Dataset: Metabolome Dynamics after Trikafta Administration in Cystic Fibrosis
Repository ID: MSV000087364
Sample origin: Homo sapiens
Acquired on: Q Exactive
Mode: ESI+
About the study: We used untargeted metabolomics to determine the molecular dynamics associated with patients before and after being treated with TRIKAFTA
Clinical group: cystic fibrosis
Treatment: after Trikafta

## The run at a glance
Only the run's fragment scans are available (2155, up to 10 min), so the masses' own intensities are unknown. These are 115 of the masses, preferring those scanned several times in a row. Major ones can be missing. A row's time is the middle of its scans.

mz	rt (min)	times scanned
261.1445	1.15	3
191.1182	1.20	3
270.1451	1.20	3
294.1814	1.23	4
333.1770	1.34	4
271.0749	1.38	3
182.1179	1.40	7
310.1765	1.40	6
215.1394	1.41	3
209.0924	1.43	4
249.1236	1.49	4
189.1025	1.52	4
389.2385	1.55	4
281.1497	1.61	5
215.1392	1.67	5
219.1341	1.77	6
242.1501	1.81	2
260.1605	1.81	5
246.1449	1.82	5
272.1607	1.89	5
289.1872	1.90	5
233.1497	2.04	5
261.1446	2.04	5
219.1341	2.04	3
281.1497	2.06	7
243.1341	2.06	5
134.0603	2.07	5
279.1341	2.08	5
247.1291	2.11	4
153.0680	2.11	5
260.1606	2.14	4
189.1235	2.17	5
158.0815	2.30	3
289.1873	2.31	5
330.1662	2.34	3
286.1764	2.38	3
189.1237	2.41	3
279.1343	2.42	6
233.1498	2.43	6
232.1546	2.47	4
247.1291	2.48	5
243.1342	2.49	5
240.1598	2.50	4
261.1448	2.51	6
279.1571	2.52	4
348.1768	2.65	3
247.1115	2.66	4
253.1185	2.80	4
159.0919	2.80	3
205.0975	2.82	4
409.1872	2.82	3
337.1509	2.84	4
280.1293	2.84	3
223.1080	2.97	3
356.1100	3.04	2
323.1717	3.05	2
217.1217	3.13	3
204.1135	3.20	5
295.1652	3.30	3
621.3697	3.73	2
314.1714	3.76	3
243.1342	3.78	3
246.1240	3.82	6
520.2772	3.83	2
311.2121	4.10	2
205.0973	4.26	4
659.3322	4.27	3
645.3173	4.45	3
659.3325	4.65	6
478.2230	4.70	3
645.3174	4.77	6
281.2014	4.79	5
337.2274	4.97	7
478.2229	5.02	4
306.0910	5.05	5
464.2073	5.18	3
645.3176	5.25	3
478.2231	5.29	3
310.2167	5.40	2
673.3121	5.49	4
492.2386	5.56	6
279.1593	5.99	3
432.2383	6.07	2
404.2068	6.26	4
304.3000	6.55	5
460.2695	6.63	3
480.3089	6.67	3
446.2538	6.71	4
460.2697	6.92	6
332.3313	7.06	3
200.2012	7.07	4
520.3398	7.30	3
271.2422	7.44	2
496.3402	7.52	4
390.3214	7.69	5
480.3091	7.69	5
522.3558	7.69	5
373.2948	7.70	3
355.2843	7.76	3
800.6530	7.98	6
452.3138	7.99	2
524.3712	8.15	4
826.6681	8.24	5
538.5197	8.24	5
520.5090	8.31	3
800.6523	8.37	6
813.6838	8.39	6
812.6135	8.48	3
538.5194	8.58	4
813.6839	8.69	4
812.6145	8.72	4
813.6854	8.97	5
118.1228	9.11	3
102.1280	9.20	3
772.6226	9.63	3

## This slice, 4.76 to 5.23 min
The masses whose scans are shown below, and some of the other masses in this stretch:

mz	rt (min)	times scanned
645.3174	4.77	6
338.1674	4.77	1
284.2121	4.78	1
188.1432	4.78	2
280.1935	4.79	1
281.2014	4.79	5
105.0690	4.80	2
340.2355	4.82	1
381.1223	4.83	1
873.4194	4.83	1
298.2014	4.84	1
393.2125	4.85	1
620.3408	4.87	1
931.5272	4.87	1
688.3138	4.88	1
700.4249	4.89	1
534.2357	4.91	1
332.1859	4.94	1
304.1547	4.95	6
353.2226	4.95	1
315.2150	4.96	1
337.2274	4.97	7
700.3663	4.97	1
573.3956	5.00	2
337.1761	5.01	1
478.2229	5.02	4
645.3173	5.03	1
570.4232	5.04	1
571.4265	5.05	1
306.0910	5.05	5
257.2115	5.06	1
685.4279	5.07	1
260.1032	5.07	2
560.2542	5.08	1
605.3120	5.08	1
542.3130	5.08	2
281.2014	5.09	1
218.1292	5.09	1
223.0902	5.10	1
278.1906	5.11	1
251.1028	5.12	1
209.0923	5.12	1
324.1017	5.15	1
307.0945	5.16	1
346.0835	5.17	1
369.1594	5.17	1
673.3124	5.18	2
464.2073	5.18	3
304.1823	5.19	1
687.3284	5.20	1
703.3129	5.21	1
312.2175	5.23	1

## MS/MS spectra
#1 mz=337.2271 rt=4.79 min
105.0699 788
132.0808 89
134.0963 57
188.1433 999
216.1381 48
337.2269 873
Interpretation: [M+H]+ of C22H28N2O; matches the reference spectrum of c1ccccc1N(C(=O)CC)C1CCN(CCc2ccccc2)CC1.
Peak formulas, by exact mass:
- 337.2269 C22H29N2O+ precursor
- 216.1381 C14H18NO+
- 188.1433 C13H18N+
- 134.0963 C9H12N+
- 132.0808 C9H10N+
- 105.0699 C8H9+

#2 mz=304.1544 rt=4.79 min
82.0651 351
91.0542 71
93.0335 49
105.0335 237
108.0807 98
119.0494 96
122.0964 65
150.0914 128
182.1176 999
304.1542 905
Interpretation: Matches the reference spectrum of Cocaine. Formula C17H21NO4, ion [M+H]+, structure COC(=O)C1C(OC(=O)c2ccccc2)CC2CCC1N2C. Compound class: Benzene and substituted derivatives.
Peak formulas, by exact mass:
- 304.1542 C17H22NO4+ precursor
- 182.1176 C10H16NO2+
- 150.0914 C9H12NO+
- 122.0964 C8H12N+
- 119.0494 C8H7O+
- 108.0807 C7H10N+
- 105.0335 C7H5O+ benzoyl
- 93.0335 C6H5O+
- 91.0542 C7H7+
- 82.0651 C5H8N+

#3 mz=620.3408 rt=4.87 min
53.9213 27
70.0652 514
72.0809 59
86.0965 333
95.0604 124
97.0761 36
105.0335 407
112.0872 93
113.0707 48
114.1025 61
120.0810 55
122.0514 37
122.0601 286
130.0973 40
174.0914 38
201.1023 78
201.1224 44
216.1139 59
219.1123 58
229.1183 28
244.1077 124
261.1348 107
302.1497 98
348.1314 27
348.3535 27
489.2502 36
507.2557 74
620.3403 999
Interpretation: Low-mass fragments fit 130.0973 C5H12N3O+, 122.0601 C7H8NO+, 120.0810 C8H10N+, 114.1025 C5H12N3+, 113.0707 C5H9N2O+, 112.0872 C5H10N3+, 97.0761 C5H9N2+, 95.0604 C5H7N2+, 86.0965 C5H12N+, 72.0809 C4H10N+, 70.0652 C4H8N+. Often a marker: 86.0965 (leucine or isoleucine immonium), 70.0652 (proline immonium); isomers are possible.

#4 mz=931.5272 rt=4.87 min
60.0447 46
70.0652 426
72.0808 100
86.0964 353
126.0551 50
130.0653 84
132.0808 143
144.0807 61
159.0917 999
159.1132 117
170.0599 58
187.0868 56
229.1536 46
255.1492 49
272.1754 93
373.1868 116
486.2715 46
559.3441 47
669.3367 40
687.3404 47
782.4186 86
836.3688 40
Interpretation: Ion C44H71N10O12+, likely [M+H]+ of C44H70N10O12; structure open.
Peak formulas, by exact mass:
- 782.4186 C38H56N9O9+
- 687.3404 C27H47N10O11+
- 272.1754 C16H22N3O+
- 255.1492 C16H19N2O+
- 187.0868 C11H11N2O+
- 170.0599 C11H8NO+
- 159.1132 C7H15N2O2+
- 159.0917 C10H11N2+
- 144.0807 C10H10N+
- 132.0808 C9H10N+
- 130.0653 C9H8N+
- 126.0551 C6H8NO2+
- 86.0964 C5H12N+
- 72.0808 C4H10N+
- 70.0652 C4H8N+
- 60.0447 C2H6NO+

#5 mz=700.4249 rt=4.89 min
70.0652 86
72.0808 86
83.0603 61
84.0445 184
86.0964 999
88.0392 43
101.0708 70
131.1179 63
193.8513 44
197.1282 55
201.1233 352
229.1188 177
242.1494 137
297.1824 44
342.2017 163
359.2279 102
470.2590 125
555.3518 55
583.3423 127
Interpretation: Ion C32H58N7O10+, likely [M+H]+ of C32H57N7O10; structure open. Class: Carboxylic acids and derivatives.
Peak formulas, by exact mass:
- 342.2017 C16H28N3O5+
- 297.1824 C16H21N6+
- 242.1494 C11H20N3O3+
- 201.1233 C9H17N2O3+
- 197.1282 C10H17N2O2+
- 131.1179 C6H15N2O+
- 101.0708 C4H9N2O+
- 88.0392 C3H6NO2+
- 86.0964 C5H12N+
- 84.0445 C4H6NO+
- 83.0603 C4H7N2+
- 72.0808 C4H10N+
- 70.0652 C4H8N+

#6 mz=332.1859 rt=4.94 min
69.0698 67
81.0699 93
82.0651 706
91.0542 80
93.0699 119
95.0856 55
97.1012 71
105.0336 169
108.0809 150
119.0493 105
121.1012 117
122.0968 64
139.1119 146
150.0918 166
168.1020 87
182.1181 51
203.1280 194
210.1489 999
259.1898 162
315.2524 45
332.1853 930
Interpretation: Ion formula C19H26NO4+; adduct and structure open. Class: Benzene and substituted derivatives.
Peak formulas, by exact mass:
- 332.1853 C19H26NO4+ precursor
- 210.1489 C12H20NO2+
- 203.1280 C10H19O4+
- 182.1181 C10H16NO2+
- 168.1020 C9H14NO2+
- 150.0918 C9H12NO+
- 139.1119 C9H15O+
- 122.0968 C8H12N+
- 121.1012 C9H13+
- 119.0493 C8H7O+
- 108.0809 C7H10N+
- 105.0336 C7H5O+
- 97.1012 C7H13+
- 95.0856 C7H11+
- 93.0699 C7H9+
- 91.0542 C7H7+
- 82.0651 C5H8N+
- 81.0699 C6H9+
- 69.0698 C5H9+

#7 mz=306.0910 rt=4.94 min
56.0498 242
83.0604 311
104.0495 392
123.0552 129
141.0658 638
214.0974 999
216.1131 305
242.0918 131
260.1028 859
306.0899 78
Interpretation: Best formula C14H15N3O3S as [M+H]+; not identified further.
Peak formulas, by exact mass:
- 306.0899 C14H16N3O3S+ precursor
- 260.1028 C13H14N3O3+ (CH2S lost)
- 242.0918 C13H12N3O2+ (CH4OS lost)
- 216.1131 C12H14N3O+ (C2H2O2S lost)
- 214.0974 C12H12N3O+ (C2H4O2S lost)
- 141.0658 C6H9N2O2+
- 123.0552 C6H7N2O+
- 104.0495 C7H6N+
- 83.0604 C4H7N2+
- 56.0498 C3H6N+

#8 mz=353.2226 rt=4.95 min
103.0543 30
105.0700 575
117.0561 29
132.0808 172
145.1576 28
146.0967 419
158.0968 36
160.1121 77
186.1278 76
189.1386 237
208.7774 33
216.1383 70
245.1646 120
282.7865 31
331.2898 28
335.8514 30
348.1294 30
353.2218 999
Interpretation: Ion formula C22H29N2O2+; adduct and structure open.
Peak formulas, by exact mass:
- 353.2218 C22H29N2O2+ precursor
- 245.1646 C15H21N2O+
- 216.1383 C14H18NO+
- 189.1386 C12H17N2+
- 186.1278 C13H16N+
- 160.1121 C11H14N+
- 158.0968 C11H12N+
- 146.0967 C10H12N+
- 132.0808 C9H10N+
- 105.0700 C8H9+
- 103.0543 C8H7+

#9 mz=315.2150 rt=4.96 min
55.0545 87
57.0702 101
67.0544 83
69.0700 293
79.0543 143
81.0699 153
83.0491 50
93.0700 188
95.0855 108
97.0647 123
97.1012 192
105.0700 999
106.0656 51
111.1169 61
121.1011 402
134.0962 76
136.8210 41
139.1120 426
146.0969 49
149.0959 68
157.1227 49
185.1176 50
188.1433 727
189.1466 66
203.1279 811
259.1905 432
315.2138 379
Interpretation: Low-mass fragments fit 139.1120 C9H15O+, 134.0962 C9H12N+, 121.1011 C9H13+, 111.1169 C8H15+, 106.0656 C7H8N+, 105.0700 C8H9+, 97.1012 C7H13+, 97.0647 C6H9O+, 95.0855 C7H11+, 93.0700 C7H9+, 81.0699 C6H9+, 79.0543 C6H7+, 69.0700 C5H9+, 67.0544 C5H7+, 57.0702 C4H9+, 55.0545 C4H7+.

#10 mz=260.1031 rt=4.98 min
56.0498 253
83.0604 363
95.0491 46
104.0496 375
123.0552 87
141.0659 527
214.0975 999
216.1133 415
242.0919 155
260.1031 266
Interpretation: Ion formula C13H14N3O3+; adduct and structure open.
Peak formulas, by exact mass:
- 260.1031 C13H14N3O3+ precursor
- 242.0919 C13H12N3O2+ (H2O lost)
- 216.1133 C12H14N3O+ (CO2 lost)
- 214.0975 C12H12N3O+ (CH2O2 lost)
- 141.0659 C6H9N2O2+
- 123.0552 C6H7N2O+
- 104.0496 C7H6N+
- 95.0491 C6H7O+
- 83.0604 C4H7N2+
- 56.0498 C3H6N+

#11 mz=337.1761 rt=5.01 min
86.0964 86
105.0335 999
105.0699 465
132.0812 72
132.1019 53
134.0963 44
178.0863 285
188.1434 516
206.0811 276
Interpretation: Best ion formula, uncertain: C17H25N2O5+.
Peak formulas, by exact mass:
- 206.0811 C11H12NO3+
- 188.1434 C13H18N+
- 178.0863 C10H12NO2+
- 134.0963 C9H12N+
- 132.1019 C6H14NO2+
- 132.0812 C9H10N+
- 105.0699 C8H9+
- 105.0335 C7H5O+
- 86.0964 C5H12N+

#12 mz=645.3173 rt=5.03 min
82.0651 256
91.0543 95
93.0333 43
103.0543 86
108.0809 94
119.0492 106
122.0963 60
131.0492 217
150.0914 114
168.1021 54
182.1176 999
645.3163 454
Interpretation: Ion formula C37H45N2O8+; adduct and structure open.
Peak formulas, by exact mass:
- 645.3163 C37H45N2O8+ precursor
- 182.1176 C10H16NO2+
- 168.1021 C9H14NO2+
- 150.0914 C9H12NO+
- 131.0492 C9H7O+
- 122.0963 C8H12N+
- 119.0492 C8H7O+
- 108.0809 C7H10N+
- 103.0543 C8H7+
- 93.0333 C6H5O+
- 91.0543 C7H7+
- 82.0651 C5H8N+

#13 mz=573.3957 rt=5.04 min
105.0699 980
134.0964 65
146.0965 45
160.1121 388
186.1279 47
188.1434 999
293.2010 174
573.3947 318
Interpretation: Low-mass fragments fit 160.1121 C11H14N+, 134.0964 C9H12N+, 105.0699 C8H9+. Ranked ion formulas (unconfirmed): C39H49N4+ 0.15.

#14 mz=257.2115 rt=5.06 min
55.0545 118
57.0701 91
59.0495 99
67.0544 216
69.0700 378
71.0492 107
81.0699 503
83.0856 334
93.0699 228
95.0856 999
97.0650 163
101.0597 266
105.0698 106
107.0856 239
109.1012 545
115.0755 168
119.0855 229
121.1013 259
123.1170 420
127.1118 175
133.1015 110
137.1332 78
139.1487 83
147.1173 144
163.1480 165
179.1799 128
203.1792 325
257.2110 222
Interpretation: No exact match. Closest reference: 3-Hydroxydecanoic acid, CCCCCCCC(O)CC(=O)O ([M+H]+ 189.1485), shifted by +68.0626 (+C5H8). 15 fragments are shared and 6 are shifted. Formula C15H28O3, [M+H]+. The link is tentative.
Peak formulas, by exact mass:
- 257.2110 C15H29O3+ precursor
- 203.1792 C15H23+ (3 H2O lost)
- 179.1799 C13H23+ (C2H6O3 lost)
- 163.1480 C12H19+
- 139.1487 C10H19+
- 137.1332 C10H17+
- 127.1118 C8H15O+
- 123.1170 C9H15+
- 115.0755 C6H11O2+
- 109.1012 C8H13+
- 107.0856 C8H11+
- 105.0698 C8H9+
- 101.0597 C5H9O2+
- 97.0650 C6H9O+
- 95.0856 C7H11+
- 93.0699 C7H9+
- 83.0856 C6H11+
- 81.0699 C6H9+
- 71.0492 C4H7O+
- 69.0700 C5H9+
- 67.0544 C5H7+
- 59.0495 C3H7O+
- 57.0701 C4H9+
- 55.0545 C4H7+

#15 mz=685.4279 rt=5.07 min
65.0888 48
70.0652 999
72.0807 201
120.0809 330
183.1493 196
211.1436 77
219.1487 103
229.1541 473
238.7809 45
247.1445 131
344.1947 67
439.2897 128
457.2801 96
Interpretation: Ion C36H57N6O7+, likely [M+H]+ of C36H56N6O7; structure open. Class: Polypeptides.
Peak formulas, by exact mass:
- 457.2801 C25H37N4O4+
- 247.1445 C14H19N2O2+
- 229.1541 C11H21N2O3+
- 219.1487 C13H19N2O+
- 211.1436 C11H19N2O2+
- 183.1493 C10H19N2O+
- 120.0809 C8H10N+
- 72.0807 C4H10N+
- 70.0652 C4H8N+

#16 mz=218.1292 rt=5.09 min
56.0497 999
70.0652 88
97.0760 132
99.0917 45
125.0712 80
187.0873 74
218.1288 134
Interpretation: Noramidopyrine, CNc1c(C)n(C)n(-c2ccccc2)c1=O; C12H15N3O, [M+H]+. No standard was run. Class: Azoles.
Peak formulas, by exact mass:
- 218.1288 C12H16N3O+ precursor
- 187.0873 C11H11N2O+ (CH5N lost)
- 125.0712 C6H9N2O+ (C6H7N lost)
- 99.0917 C5H11N2+
- 97.0760 C5H9N2+
- 70.0652 C4H8N+
- 56.0497 C3H6N+
Structure candidates for C12H15N3O [M+H]+, most likely first:
- Noramidopyrine, CNc1c(C)n(C)n(-c2ccccc2)c1=O: 91%
- none of these: 9%

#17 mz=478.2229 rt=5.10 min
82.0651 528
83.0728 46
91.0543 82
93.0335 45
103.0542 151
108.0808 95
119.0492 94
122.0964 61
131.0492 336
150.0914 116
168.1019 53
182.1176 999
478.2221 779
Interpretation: Ion formula C28H32NO6+; adduct and structure open.
Peak formulas, by exact mass:
- 478.2221 C28H32NO6+ precursor
- 182.1176 C10H16NO2+
- 168.1019 C9H14NO2+
- 150.0914 C9H12NO+
- 131.0492 C9H7O+
- 122.0964 C8H12N+
- 119.0492 C8H7O+
- 108.0808 C7H10N+
- 103.0542 C8H7+
- 93.0335 C6H5O+
- 91.0543 C7H7+
- 82.0651 C5H8N+

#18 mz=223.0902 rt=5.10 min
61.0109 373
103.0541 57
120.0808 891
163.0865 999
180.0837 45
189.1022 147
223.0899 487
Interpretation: Likely 4-phenyl-1-(2-sulfanylethyl)imidazolidin-2-one, O=C1NC(c2ccccc2)CN1CCS (C11H14N2OS, [M+H]+).
Peak formulas, by exact mass:
- 223.0899 C11H15N2OS+ precursor
- 189.1022 C11H13N2O+ (H2S lost)
- 180.0837 C10H14NS+ (HNCO lost)
- 163.0865 C9H11N2O+ (C2H4S lost)
- 120.0808 C8H10N+
- 103.0541 C8H7+
- 61.0109 C2H5S+
Structure candidates for C11H14N2OS [M+H]+, most likely first:
- 4-phenyl-1-(2-sulfanylethyl)imidazolidin-2-one, O=C1NC(c2ccccc2)CN1CCS: 76%
- none of these: 24%

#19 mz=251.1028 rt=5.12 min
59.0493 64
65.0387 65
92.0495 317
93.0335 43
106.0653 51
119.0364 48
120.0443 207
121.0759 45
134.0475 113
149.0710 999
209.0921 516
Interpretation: Ion C12H15N2O4+, likely [M+H]+ of C12H14N2O4; structure open.
Peak formulas, by exact mass:
- 209.0921 C10H13N2O3+ (C2H2O lost)
- 149.0710 C8H9N2O+
- 134.0475 C7H6N2O+•
- 121.0759 C7H9N2+
- 120.0443 C7H6NO+
- 106.0653 C7H8N+
- 93.0335 C6H5O+
- 92.0495 C6H6N+
- 65.0387 C5H5+
- 59.0493 C3H7O+

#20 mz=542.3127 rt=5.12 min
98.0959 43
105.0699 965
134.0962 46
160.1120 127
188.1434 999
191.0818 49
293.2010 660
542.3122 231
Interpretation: Ion C32H40N5O3+, likely [M+H]+ of C32H39N5O3; structure open.
Peak formulas, by exact mass:
- 542.3122 C32H40N5O3+ precursor
- 293.2010 C20H25N2+
- 191.0818 C10H11N2O2+
- 188.1434 C13H18N+
- 160.1120 C11H14N+
- 134.0962 C9H12N+
- 105.0699 C8H9+
- 98.0959 C6H12N+

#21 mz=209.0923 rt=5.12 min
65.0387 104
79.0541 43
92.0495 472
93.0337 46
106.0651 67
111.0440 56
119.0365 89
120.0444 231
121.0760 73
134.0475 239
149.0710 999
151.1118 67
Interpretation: Ion C10H13N2O3+, likely [M+H]+ of C10H12N2O3; structure open.
Peak formulas, by exact mass:
- 149.0710 C8H9N2O+ (C2H4O2 lost)
- 134.0475 C7H6N2O+•
- 121.0760 C7H9N2+ (C3H4O3 lost)
- 120.0444 C7H6NO+ (C3H7NO2 lost)
- 111.0440 C6H7O2+ (C4H6N2O lost)
- 106.0651 C7H8N+
- 93.0337 C6H5O+
- 92.0495 C6H6N+
- 79.0541 C6H7+
- 65.0387 C5H5+

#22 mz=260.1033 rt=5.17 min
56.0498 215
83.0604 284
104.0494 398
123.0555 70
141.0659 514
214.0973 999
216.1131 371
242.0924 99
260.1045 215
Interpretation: Ion formula C13H14N3O3+; adduct and structure open.
Peak formulas, by exact mass:
- 260.1045 C13H14N3O3+ precursor
- 242.0924 C13H12N3O2+ (H2O lost)
- 216.1131 C12H14N3O+ (CO2 lost)
- 214.0973 C12H12N3O+ (CH2O2 lost)
- 141.0659 C6H9N2O2+
- 123.0555 C6H7N2O+
- 104.0494 C7H6N+
- 83.0604 C4H7N2+
- 56.0498 C3H6N+

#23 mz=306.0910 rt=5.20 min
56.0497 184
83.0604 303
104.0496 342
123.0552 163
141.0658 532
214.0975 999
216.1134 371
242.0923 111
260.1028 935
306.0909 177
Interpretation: The ion is best explained as C14H16N3O3S+.
Peak formulas, by exact mass:
- 306.0909 C14H16N3O3S+ precursor
- 260.1028 C13H14N3O3+ (CH2S lost)
- 242.0923 C13H12N3O2+ (CH4OS lost)
- 216.1134 C12H14N3O+ (C2H2O2S lost)
- 214.0975 C12H12N3O+ (C2H4O2S lost)
- 141.0658 C6H9N2O2+
- 123.0552 C6H7N2O+
- 104.0496 C7H6N+
- 83.0604 C4H7N2+
- 56.0497 C3H6N+

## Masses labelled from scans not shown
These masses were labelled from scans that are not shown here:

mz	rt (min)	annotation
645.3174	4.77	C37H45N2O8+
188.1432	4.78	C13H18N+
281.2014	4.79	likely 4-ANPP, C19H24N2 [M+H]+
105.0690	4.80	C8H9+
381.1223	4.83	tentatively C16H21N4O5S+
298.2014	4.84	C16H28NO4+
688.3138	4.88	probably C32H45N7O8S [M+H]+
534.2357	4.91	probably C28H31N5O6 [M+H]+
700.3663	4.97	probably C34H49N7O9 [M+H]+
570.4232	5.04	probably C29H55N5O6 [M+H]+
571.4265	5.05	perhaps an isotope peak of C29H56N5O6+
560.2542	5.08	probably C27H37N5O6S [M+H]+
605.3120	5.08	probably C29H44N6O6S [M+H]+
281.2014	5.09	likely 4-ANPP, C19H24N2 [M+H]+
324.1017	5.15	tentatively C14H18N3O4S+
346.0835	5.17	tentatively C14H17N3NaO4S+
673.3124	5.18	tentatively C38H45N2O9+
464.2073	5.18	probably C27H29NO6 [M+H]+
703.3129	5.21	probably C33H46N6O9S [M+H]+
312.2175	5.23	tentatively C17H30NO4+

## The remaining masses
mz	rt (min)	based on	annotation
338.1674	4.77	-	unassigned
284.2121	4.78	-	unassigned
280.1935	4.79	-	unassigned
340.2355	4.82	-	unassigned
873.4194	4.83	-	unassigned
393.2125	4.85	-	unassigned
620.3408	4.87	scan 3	unassigned
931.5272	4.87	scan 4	probably C44H70N10O12 [M+H]+
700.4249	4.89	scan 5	probably C32H57N7O10 [M+H]+
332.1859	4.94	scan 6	C19H26NO4+
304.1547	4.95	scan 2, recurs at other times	putatively Cocaine, C17H21NO4 [M+H]+ (perhaps background, or a peak's tail)
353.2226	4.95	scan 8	C22H29N2O2+
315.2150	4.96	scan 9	unassigned
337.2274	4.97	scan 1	putatively CCC(=O)N(c1ccccc1)C1CCN(CCc2ccccc2)CC1, C22H28N2O [M+H]+
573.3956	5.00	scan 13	unassigned
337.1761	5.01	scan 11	tentatively C17H25N2O5+
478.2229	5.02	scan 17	C28H32NO6+
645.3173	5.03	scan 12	C37H45N2O8+
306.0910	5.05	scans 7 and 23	probably C14H15N3O3S [M+H]+
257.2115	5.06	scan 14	probably C15H28O3 [M+H]+
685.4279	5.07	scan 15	probably C36H56N6O7 [M+H]+
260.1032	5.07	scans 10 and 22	C13H14N3O3+
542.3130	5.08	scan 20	probably C32H39N5O3 [M+H]+
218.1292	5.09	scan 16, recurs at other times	Noramidopyrine, C12H15N3O [M+H]+ (perhaps background, or a peak's tail)
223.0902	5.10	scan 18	likely 4-phenyl-1-(2-sulfanylethyl)imidazolidin-2-one, C11H14N2OS [M+H]+
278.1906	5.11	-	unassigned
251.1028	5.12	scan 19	probably C12H14N2O4 [M+H]+
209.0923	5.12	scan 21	probably C10H12N2O3 [M+H]+
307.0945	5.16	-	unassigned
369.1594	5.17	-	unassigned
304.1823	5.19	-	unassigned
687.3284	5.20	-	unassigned